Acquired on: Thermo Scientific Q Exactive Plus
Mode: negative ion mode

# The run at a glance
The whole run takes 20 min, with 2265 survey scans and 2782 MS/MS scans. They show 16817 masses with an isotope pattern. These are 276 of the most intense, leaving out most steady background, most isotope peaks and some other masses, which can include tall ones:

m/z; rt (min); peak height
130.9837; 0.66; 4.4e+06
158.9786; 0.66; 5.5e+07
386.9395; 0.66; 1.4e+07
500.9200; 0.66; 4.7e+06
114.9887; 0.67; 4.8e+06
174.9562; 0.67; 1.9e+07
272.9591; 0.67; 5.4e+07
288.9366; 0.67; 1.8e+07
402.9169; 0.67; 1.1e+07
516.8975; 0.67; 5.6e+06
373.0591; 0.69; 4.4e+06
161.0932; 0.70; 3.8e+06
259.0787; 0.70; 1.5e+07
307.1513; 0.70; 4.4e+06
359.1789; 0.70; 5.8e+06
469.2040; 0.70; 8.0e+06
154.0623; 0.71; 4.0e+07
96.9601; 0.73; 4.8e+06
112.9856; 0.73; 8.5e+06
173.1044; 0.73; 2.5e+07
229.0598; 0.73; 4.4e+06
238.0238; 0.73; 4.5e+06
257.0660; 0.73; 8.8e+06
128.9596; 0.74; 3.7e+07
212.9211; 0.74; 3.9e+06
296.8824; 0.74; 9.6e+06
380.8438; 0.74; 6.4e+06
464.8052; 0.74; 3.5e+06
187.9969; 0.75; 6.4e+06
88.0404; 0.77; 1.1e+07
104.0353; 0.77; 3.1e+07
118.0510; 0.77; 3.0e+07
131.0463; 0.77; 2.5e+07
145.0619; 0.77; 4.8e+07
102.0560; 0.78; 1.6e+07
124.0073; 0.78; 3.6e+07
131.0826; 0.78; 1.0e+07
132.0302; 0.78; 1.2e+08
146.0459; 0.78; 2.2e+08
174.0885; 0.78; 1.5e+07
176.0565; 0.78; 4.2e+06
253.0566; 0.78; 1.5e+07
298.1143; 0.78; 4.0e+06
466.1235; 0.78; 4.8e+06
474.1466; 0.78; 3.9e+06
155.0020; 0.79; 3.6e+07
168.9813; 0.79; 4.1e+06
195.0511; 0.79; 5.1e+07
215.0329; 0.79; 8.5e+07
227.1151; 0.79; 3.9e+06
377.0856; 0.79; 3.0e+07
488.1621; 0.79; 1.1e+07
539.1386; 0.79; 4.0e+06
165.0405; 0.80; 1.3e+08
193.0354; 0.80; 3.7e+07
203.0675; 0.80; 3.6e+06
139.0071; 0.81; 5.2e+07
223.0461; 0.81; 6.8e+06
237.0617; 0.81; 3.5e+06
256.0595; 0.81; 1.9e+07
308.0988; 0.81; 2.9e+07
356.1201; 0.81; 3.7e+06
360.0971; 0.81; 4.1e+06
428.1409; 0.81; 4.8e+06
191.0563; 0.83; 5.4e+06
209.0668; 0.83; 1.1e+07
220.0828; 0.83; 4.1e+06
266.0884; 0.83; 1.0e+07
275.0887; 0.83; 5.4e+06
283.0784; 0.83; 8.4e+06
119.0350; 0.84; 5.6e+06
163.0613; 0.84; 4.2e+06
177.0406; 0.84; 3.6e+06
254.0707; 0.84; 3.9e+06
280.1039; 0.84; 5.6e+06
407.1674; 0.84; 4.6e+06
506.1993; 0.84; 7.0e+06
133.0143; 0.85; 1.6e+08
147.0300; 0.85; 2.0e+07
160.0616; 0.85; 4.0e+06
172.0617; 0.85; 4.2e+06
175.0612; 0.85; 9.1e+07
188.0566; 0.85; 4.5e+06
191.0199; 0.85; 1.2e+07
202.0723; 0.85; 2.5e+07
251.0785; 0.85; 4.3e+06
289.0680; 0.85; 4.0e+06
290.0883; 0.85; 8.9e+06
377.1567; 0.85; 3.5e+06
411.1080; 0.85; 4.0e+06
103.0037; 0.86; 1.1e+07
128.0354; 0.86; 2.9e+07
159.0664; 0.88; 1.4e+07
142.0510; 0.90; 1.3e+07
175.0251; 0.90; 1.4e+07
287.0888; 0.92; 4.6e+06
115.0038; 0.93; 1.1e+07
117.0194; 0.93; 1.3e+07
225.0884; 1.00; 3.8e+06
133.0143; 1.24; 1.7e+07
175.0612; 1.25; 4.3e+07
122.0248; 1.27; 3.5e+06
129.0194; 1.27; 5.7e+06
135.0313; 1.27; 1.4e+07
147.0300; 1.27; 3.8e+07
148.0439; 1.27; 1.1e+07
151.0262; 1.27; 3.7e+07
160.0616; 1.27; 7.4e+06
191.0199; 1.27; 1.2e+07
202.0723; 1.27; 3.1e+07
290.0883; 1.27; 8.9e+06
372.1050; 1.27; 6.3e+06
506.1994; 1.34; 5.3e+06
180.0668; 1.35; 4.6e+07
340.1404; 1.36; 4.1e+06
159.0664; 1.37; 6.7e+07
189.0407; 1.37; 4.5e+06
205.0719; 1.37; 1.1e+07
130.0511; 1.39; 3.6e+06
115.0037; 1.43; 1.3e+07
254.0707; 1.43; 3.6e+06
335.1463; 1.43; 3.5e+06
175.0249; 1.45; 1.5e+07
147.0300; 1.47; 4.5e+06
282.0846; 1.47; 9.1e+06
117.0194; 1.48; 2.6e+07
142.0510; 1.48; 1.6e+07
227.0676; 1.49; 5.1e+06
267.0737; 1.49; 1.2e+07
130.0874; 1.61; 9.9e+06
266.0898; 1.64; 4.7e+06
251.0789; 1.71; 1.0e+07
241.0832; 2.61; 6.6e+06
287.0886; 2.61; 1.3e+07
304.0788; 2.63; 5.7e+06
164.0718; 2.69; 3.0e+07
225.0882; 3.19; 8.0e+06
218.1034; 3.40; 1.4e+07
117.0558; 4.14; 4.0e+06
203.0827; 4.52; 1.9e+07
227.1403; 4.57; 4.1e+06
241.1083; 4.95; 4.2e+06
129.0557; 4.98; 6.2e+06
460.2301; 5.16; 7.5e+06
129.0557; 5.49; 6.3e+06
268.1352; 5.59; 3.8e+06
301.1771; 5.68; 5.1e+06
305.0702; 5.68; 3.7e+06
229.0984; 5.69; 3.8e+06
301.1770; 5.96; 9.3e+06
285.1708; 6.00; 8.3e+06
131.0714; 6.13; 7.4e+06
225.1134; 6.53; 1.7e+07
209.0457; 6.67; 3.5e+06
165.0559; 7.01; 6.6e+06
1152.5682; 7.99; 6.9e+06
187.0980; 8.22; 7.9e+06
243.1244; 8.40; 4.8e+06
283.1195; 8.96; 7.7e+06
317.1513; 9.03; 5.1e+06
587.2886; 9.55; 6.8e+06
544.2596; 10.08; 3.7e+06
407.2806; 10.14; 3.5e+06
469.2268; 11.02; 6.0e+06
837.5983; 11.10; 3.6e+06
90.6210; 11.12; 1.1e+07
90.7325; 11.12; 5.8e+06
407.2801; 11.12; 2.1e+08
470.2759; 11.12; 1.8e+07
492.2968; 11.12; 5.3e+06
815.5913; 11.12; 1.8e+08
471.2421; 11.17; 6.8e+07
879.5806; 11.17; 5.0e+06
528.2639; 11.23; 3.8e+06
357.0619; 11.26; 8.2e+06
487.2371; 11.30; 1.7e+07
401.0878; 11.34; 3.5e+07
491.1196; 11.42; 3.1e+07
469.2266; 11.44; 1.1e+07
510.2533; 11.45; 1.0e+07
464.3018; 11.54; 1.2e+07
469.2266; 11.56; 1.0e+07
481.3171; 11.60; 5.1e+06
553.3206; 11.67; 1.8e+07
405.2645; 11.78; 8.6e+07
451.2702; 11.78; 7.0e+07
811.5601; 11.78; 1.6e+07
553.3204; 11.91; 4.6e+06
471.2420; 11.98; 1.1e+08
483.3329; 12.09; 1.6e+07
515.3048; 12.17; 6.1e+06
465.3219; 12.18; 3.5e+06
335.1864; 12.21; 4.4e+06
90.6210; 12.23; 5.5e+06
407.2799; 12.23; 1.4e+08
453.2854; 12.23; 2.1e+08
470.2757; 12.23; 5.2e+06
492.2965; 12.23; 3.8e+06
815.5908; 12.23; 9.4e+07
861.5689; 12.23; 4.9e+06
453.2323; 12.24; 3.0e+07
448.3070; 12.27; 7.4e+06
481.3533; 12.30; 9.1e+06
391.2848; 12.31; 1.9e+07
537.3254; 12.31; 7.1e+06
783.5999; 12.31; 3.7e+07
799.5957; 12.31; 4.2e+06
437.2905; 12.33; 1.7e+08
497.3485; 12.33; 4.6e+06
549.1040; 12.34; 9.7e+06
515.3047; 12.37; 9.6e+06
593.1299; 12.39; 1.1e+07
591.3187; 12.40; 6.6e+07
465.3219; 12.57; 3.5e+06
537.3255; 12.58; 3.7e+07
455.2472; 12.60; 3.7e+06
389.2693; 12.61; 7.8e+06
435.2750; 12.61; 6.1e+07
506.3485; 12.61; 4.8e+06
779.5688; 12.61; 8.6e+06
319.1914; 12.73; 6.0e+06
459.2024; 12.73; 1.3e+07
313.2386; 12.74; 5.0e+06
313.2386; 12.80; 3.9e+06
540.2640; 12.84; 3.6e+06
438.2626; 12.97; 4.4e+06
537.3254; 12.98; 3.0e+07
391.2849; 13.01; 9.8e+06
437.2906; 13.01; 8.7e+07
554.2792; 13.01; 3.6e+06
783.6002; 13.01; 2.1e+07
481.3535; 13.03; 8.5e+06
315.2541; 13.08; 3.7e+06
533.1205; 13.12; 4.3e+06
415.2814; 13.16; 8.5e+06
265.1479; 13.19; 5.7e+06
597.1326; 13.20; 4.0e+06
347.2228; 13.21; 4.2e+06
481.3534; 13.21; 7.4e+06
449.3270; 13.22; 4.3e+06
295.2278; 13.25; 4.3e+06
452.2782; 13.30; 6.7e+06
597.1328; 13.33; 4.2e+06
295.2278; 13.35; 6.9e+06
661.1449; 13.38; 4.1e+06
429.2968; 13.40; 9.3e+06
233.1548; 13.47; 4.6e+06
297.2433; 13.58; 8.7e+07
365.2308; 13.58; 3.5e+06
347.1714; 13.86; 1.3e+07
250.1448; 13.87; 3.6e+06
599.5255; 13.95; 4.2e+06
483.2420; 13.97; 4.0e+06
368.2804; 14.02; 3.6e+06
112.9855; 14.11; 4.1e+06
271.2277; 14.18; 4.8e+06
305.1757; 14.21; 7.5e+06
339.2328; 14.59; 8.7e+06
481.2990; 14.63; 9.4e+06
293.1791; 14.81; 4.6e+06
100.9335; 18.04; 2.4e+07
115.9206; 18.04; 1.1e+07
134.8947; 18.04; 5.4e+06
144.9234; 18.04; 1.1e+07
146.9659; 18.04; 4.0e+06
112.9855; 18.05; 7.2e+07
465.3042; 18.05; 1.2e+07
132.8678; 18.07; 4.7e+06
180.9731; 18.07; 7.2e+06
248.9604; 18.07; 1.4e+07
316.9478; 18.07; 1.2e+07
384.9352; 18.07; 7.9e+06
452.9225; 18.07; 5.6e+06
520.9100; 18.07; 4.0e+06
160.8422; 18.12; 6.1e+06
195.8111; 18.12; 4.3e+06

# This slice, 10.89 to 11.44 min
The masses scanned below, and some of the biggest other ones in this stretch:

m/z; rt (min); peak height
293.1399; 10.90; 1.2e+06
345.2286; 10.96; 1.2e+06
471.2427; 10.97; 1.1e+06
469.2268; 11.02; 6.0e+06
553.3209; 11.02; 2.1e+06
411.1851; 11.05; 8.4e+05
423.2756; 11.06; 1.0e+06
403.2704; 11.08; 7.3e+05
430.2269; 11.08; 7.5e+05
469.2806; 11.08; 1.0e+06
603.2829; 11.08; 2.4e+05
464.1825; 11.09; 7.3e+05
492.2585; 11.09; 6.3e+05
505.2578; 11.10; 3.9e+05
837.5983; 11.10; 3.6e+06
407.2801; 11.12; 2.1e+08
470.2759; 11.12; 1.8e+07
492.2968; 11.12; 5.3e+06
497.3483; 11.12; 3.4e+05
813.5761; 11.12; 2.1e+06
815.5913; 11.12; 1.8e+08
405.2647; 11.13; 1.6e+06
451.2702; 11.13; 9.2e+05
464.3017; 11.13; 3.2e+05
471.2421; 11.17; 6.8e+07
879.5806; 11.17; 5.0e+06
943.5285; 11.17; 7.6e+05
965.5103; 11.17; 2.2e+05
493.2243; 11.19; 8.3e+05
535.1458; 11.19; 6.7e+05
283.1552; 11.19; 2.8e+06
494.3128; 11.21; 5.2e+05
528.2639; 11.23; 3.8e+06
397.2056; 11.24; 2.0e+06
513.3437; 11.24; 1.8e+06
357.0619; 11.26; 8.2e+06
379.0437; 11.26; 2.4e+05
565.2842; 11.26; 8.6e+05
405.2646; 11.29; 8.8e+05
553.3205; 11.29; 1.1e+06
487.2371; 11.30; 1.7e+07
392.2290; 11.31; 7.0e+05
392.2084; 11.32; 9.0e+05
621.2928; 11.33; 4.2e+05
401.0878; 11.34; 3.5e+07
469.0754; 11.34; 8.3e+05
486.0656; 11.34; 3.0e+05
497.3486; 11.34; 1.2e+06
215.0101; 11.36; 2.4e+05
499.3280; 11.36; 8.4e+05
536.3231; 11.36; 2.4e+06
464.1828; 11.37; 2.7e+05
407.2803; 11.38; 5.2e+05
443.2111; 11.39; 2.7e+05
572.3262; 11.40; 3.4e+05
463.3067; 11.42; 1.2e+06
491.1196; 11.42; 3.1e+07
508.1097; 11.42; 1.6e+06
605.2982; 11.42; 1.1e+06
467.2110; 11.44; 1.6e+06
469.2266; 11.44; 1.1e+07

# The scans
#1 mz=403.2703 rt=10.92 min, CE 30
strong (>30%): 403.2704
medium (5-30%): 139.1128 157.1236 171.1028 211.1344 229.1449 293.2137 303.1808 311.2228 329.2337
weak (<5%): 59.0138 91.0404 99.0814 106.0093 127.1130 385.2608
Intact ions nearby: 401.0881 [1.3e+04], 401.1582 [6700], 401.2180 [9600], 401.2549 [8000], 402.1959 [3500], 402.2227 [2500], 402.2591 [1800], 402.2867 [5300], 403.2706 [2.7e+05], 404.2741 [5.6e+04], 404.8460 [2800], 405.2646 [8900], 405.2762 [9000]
Composition C21H39O7-; not identified further. Estimated probability 1.00. Class: Fatty Acyls.
Peaks:
  403.2704: C21H39O7- (precursor)
  385.2608: C21H37O6- loss of H2O
  329.2337: C18H33O5- loss of C3H6O2
  311.2228: C18H31O4- loss of C3H8O3
  303.1808: C15H27O6- loss of C6H12O
  229.1449: C12H21O4- loss of C9H18O3
  211.1344: C12H19O3- loss of C9H20O4
  171.1028: C9H15O3-
  157.1236: C9H17O2-
  139.1128: C9H15O-
  127.1130: C8H15O-
  99.0814: C6H11O-
  91.0404: C3H7O3-
  59.0138: C2H3O2-

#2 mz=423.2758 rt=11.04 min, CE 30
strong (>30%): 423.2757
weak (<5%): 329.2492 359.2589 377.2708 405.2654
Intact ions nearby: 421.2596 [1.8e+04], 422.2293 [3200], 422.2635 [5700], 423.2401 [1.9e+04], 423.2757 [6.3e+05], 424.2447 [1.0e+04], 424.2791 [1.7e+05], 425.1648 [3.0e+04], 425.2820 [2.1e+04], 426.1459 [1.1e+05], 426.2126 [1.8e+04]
Composition C24H39O6-; not identified further. Estimated probability 1.00. Class: Steroids and steroid derivatives.
Peaks:
  423.2757: C24H39O6- (precursor)
  405.2654: C24H37O5- loss of H2O
  377.2708: C23H37O4- loss of CH2O2
  359.2589: C23H35O3- loss of CH2O2 + H2O
  329.2492: C22H33O2- loss of C2H6O4

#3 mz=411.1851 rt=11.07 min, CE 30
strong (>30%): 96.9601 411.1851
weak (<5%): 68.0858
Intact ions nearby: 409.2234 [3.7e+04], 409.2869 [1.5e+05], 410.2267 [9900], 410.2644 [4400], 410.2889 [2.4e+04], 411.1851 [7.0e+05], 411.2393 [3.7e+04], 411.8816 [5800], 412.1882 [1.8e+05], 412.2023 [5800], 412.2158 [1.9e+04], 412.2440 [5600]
Tentative composition C21H31O6S-. Estimated probability 0.54.
Peaks:
  411.1851: C21H31O6S- (precursor)
  96.9601: HO4S-
Ranked candidates for C21H32O6S [M-H]-:
  17-Hydroxypregnenolone sulfate, CC(=O)C1(O)CCC2C3CC=C4CC(OS(=O)(=O)O)CCC4(C)C3CCC21C, p=0.37
  something else, p=0.63

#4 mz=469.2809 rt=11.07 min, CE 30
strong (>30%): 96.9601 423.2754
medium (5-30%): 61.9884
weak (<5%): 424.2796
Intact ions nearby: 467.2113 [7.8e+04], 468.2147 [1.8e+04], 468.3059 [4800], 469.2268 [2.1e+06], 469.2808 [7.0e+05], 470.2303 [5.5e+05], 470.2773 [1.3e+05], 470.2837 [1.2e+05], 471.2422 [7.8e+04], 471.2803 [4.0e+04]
Tentative composition C25H41O8-. The spectrum may be mixed.

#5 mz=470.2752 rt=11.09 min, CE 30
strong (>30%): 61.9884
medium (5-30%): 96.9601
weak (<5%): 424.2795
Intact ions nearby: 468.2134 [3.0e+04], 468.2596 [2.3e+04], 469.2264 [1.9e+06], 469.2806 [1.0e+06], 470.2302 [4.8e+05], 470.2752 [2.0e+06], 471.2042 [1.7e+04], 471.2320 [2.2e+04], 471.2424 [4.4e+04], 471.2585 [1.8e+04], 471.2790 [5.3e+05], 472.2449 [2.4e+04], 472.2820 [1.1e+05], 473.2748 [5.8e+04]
Tentative composition C24H40NO8-. This scan alone may not settle the call. Estimated probability 0.79.

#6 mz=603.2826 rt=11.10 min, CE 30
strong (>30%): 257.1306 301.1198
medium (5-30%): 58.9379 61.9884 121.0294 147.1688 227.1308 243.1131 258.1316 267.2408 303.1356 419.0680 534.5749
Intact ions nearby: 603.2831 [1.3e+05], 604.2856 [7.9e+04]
Tentative composition C33H39N4O7-. Another ion of the same compound would help confirm this. Estimated probability 0.65.
Peaks:
  303.1356: C16H19N2O4-
  301.1198: C16H17N2O4-
  243.1131: C14H15N2O2-
  227.1308: C13H15N4-
  121.0294: C7H5O2-

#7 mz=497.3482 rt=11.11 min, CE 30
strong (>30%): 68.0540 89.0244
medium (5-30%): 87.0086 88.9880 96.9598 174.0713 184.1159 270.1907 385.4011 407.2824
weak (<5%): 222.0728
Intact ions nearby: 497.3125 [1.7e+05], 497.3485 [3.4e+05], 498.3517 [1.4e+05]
Tentative composition C28H49O7-. This scan alone may not settle the call. Estimated probability 0.82.
Peaks:
  89.0244: C3H5O3-
  88.9880: C2HO4-
  87.0086: C3H3O3-

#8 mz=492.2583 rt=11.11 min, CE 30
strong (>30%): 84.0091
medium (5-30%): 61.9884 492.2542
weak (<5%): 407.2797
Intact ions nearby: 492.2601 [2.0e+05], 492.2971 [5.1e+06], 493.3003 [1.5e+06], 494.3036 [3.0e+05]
Tentative composition C24H39NNaO8-. Another ion of the same compound would help confirm this. Estimated probability 0.79. The spectrum may be mixed.
Peaks:
  492.2542: C24H39NNaO8- (precursor)
  84.0091: C3H2NO2-

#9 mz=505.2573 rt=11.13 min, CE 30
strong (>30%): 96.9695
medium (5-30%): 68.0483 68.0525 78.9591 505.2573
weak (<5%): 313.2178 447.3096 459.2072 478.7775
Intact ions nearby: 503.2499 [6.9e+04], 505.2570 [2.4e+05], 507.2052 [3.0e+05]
Tentative composition C24H42O9P-. Estimated probability 0.73.
Peaks:
  505.2573: C24H42O9P- (precursor)
  96.9695: H2O4P-
  78.9591: O3P-

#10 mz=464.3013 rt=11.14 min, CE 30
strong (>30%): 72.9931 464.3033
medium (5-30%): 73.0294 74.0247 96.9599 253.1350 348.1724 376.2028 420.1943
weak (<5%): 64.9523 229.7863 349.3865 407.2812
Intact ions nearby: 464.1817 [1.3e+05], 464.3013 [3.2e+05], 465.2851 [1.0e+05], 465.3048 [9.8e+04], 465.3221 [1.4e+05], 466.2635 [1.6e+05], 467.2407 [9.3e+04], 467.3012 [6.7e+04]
Formula candidates: C26H42NO6- 0.60. The first would be C26H43NO6 as [M-H]-. Assuming C26H42NO6-: fragment formulas: 407.2812 C24H39O5-, 74.0247 C2H4NO2-, 73.0294 C3H5O2-, 72.9931 C2HO3-.

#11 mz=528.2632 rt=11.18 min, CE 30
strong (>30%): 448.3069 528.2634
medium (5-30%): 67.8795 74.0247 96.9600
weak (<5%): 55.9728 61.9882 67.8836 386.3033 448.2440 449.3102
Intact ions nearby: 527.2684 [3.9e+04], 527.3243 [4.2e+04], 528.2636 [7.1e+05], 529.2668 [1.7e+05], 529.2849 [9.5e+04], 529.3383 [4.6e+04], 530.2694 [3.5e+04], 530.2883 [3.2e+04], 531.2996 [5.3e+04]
Tentatively CC(CCC(=O)NCC(=O)O)C1CCC2C3C(O)CC4CC(OS(=O)(=O)O)CCC4(C)C3CCC12C or a related isomer (C26H43NO8S, [M-H]-). Estimated probability 0.51. Class: Steroids and steroid derivatives.
Peaks:
  528.2634: C26H42NO8S- (precursor)
  448.3069: C26H42NO5- loss of SO3
  96.9600: HO4S-
  74.0247: C2H4NO2-
Ranked candidates for C26H43NO8S [M-H]-:
  CC(CCC(=O)NCC(=O)O)C1CCC2C3C(O)CC4CC(OS(=O)(=O)O)CCC4(C)C3CCC12C, p=0.15
  glycochenodeoxycholic acid 7-sulfate, CC(CCC(=O)NCC(=O)O)C1CCC2C3C(OS(=O)(=O)O)CC4CC(O)CCC4(C)C3CCC12C, p=0.12
  glycodeoxycholic acid 3-sulfate, CC(CCC(=O)NCC(=O)O)C1CCC2C3CCC4CC(OS(=O)(=O)O)CCC4(C)C3CC(O)C12C, p=0.05
  something else, p=0.68

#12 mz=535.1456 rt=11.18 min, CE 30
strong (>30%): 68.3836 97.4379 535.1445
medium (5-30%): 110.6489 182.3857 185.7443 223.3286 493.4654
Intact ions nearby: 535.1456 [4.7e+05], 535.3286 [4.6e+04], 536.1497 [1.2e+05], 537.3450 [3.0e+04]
Tentative composition C25H27O13-. This scan alone may not settle the call. Some main peaks are unassigned, so the spectrum may be mixed.

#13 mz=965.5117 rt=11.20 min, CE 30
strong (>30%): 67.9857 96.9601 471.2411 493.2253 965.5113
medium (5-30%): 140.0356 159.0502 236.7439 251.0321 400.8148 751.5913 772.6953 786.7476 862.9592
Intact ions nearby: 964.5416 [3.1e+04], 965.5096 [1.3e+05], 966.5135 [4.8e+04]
Tentative composition C42H83N2O18P2-. Another ion of the same compound would help confirm this.

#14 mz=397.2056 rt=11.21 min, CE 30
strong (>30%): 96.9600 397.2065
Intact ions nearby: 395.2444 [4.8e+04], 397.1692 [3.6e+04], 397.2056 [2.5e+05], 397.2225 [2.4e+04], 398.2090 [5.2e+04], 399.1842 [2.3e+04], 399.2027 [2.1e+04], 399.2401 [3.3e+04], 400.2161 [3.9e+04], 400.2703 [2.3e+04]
Formula candidates: C21H33O5S- 0.88. The first would be C21H34O5S as [M-H]-.

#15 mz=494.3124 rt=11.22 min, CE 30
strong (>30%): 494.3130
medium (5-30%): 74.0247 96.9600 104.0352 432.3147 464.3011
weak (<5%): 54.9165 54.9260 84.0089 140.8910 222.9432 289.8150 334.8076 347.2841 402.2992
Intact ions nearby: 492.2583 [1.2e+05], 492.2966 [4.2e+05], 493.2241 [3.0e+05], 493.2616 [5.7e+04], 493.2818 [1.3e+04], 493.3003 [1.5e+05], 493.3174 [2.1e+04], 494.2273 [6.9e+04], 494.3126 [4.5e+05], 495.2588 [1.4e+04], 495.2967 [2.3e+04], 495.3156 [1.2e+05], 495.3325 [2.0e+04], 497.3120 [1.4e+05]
Likely Ser-CA, CC(CCC(=O)NC(CO)C(=O)O)C1CCC2C3C(O)CC4CC(O)CCC4(C)C3CC(O)C12C or a close isomer (C27H45NO7, [M-H]-). Estimated probability 0.80. Class: Steroids and steroid derivatives.
Peaks:
  494.3130: C27H44NO7- (precursor)
  464.3011: C26H42NO6- loss of CH2O
  104.0352: C3H6NO3-
  84.0089: C3H2NO2-
  74.0247: C2H4NO2-

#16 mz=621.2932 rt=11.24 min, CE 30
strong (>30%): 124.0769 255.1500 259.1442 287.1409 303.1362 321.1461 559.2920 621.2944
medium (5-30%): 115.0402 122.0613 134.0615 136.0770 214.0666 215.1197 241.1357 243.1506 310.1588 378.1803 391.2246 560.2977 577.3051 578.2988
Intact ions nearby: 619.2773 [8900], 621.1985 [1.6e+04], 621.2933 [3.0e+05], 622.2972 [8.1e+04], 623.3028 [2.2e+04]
C33H41N4O8-; most likely C33H42N4O8 as [M-H]-. No structure assigned. Estimated probability 0.98. Class: Tetrapyrroles and derivatives.
Peaks:
  621.2944: C33H41N4O8- (precursor)
  559.2920: C32H39N4O5- loss of CH2O3
  391.2246: C21H31N2O5-
  321.1461: C16H21N2O5-
  287.1409: C16H19N2O3-
  259.1442: C15H19N2O2-
  255.1500: C16H19N2O-
  243.1506: C15H19N2O-
  215.1197: C13H15N2O-
  136.0770: C8H10NO-
  134.0615: C8H8NO-
  124.0769: C7H10NO-
  122.0613: C7H8NO-
  115.0402: C5H7O3-

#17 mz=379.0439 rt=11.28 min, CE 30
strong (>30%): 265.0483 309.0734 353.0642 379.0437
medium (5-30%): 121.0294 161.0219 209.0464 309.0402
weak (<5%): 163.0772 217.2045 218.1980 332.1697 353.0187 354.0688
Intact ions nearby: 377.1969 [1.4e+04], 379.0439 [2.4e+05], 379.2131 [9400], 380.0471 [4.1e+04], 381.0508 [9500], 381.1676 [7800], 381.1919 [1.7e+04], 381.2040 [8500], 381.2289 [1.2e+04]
Composition C18H12NaO8-; not identified further. Another ion of the same compound would help confirm this.

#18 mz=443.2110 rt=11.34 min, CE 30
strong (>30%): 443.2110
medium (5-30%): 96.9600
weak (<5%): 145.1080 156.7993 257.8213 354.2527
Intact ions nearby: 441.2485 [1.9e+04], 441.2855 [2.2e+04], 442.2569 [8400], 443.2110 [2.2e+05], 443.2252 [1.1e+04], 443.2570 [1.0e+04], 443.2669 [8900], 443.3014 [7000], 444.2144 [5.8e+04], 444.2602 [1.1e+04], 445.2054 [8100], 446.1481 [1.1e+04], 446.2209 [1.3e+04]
Formula candidates: C22H35O7S- 0.09.

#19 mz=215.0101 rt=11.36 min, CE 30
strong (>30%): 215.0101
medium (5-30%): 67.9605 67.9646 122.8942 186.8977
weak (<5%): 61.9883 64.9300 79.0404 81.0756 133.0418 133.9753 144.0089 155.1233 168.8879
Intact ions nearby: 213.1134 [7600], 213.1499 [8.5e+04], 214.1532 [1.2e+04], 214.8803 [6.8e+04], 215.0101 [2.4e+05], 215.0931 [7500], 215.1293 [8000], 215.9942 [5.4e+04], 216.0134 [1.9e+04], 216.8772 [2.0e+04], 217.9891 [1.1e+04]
Likely inorganic or metal-containing ion. Estimated probability 0.80.

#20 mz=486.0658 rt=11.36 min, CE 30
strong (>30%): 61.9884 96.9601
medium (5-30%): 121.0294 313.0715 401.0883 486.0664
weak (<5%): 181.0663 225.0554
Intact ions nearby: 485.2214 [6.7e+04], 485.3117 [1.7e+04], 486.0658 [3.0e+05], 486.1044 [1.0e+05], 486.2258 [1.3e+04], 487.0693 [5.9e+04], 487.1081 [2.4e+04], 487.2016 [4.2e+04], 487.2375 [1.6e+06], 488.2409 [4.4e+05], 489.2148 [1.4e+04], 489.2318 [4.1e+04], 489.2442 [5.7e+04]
Formula candidates: C18H20N3O9S2- 0.13.

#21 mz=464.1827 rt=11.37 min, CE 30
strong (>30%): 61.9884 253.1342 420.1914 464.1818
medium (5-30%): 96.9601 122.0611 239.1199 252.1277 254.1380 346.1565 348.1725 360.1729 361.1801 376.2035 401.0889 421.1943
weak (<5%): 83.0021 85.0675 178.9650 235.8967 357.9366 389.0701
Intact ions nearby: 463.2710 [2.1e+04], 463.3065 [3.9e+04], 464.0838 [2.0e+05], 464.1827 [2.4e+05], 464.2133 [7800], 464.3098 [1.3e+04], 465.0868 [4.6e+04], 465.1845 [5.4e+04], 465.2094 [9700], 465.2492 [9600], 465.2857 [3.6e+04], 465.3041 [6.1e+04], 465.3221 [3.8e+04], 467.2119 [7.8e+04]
Composition C25H26N3O6-; not identified further. Estimated probability 0.99. Class: Tetrapyrroles and derivatives.
Peaks:
  464.1818: C25H26N3O6- (precursor)
  420.1914: C24H26N3O4- loss of CO2
  376.2035: C23H26N3O2- loss of C2O4
  361.1801: C24H25O3- loss of CHN3O3
  348.1725: C21H22N3O2- loss of C4H4O4
  346.1565: C21H20N3O2- loss of C4H6O4
  253.1342: C16H17N2O-
  122.0611: C7H8NO-

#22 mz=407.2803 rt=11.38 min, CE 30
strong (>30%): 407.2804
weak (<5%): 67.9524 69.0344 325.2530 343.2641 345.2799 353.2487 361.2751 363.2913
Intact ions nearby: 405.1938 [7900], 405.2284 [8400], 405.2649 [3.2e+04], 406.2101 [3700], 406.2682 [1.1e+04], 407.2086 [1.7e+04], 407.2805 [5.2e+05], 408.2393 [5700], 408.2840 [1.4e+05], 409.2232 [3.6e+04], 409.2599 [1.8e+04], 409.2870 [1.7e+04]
Composition C24H39O5-; not identified further. Estimated probability 1.00. Class: Steroids and steroid derivatives.
Peaks:
  407.2804: C24H39O5- (precursor)
  363.2913: C23H39O3- loss of CO2
  361.2751: C23H37O3- loss of CH2O2
  353.2487: C24H33O2- loss of 3 H2O
  345.2799: C23H37O2- loss of CH2O3
  343.2641: C23H35O2- loss of CH2O2 + H2O
  325.2530: C23H33O-
  69.0344: C4H5O-

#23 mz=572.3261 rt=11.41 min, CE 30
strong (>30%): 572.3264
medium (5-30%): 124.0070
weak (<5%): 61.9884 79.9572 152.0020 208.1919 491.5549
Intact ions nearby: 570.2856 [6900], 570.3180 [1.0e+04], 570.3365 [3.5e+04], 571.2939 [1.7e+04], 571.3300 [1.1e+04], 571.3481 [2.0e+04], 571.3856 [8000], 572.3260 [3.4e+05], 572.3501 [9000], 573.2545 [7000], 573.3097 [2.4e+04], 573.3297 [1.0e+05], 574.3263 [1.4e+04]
Formula candidates: C29H50NO8S- 0.26.

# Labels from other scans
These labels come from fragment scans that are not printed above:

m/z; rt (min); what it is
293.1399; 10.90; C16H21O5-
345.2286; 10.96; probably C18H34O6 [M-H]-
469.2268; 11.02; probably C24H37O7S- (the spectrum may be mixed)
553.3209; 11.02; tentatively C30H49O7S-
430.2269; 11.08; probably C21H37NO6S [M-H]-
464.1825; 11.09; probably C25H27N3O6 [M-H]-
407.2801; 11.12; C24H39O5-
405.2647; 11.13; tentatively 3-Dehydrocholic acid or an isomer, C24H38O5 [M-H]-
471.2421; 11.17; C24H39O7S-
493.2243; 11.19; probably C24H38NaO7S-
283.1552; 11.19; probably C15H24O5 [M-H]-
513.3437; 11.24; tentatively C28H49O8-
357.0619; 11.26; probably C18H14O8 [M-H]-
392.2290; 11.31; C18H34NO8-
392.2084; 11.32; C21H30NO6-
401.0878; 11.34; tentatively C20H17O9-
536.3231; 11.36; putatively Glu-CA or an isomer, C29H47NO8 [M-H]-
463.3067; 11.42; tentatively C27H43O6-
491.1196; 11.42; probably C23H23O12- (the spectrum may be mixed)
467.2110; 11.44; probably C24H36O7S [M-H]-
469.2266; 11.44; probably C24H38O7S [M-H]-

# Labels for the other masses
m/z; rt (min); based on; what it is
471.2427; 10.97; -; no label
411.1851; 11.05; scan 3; tentatively C21H31O6S-
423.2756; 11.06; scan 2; C24H39O6-
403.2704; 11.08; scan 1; C21H39O7-
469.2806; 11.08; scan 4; tentatively C25H41O8- (the spectrum may be mixed)
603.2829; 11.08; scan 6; tentatively C33H39N4O7-
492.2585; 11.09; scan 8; tentatively C24H39NNaO8- (the spectrum may be mixed)
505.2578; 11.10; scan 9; tentatively C24H42O9P-
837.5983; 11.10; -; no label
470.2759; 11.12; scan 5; tentatively C24H40NO8-
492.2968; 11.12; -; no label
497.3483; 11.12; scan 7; tentatively C28H49O7-
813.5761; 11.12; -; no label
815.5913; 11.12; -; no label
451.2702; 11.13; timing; probably [M+HCOO]- of the molecule that gives 405.2647 (tentatively 3-Dehydrocholic acid or an isomer)
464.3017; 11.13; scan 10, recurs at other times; no label (perhaps background, or a peak's tail)
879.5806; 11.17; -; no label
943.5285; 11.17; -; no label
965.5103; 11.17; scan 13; tentatively C42H83N2O18P2-
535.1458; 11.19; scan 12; tentatively C25H27O13- (the spectrum may be mixed)
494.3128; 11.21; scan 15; likely Ser-CA or an isomer, C27H45NO7 [M-H]-
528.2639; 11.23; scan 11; tentatively CC(CCC(=O)NCC(=O)O)C1CCC2C3C(O)CC4CC(OS(=O)(=O)O)CCC4(C)C3CCC12C or an isomer, C26H43NO8S [M-H]-
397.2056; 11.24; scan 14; no label
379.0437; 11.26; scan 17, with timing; probably [M+Na-2H]- of the molecule that gives 357.0619 (C18H14O8)
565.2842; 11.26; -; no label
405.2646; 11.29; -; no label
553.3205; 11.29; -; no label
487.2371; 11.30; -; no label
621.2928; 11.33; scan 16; probably C33H42N4O8 [M-H]-
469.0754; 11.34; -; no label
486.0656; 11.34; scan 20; no label
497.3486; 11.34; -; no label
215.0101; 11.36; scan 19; probably an inorganic or metal-containing ion
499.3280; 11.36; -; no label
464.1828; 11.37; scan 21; C25H26N3O6-
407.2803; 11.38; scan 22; C24H39O5-
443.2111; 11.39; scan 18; no label
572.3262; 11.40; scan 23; no label
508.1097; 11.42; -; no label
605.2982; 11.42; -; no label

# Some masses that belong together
- At 11.13 min, 2 masses probably come from one molecule, tentatively 3-Dehydrocholic acid or an isomer (C24H38O5): 405.2647 [M-H]- and 451.2702 [M+HCOO]-.
- At 11.26 min, 2 masses probably come from one molecule, C18H14O8: 357.0619 [M-H]- and 379.0437 [M+Na-2H]-.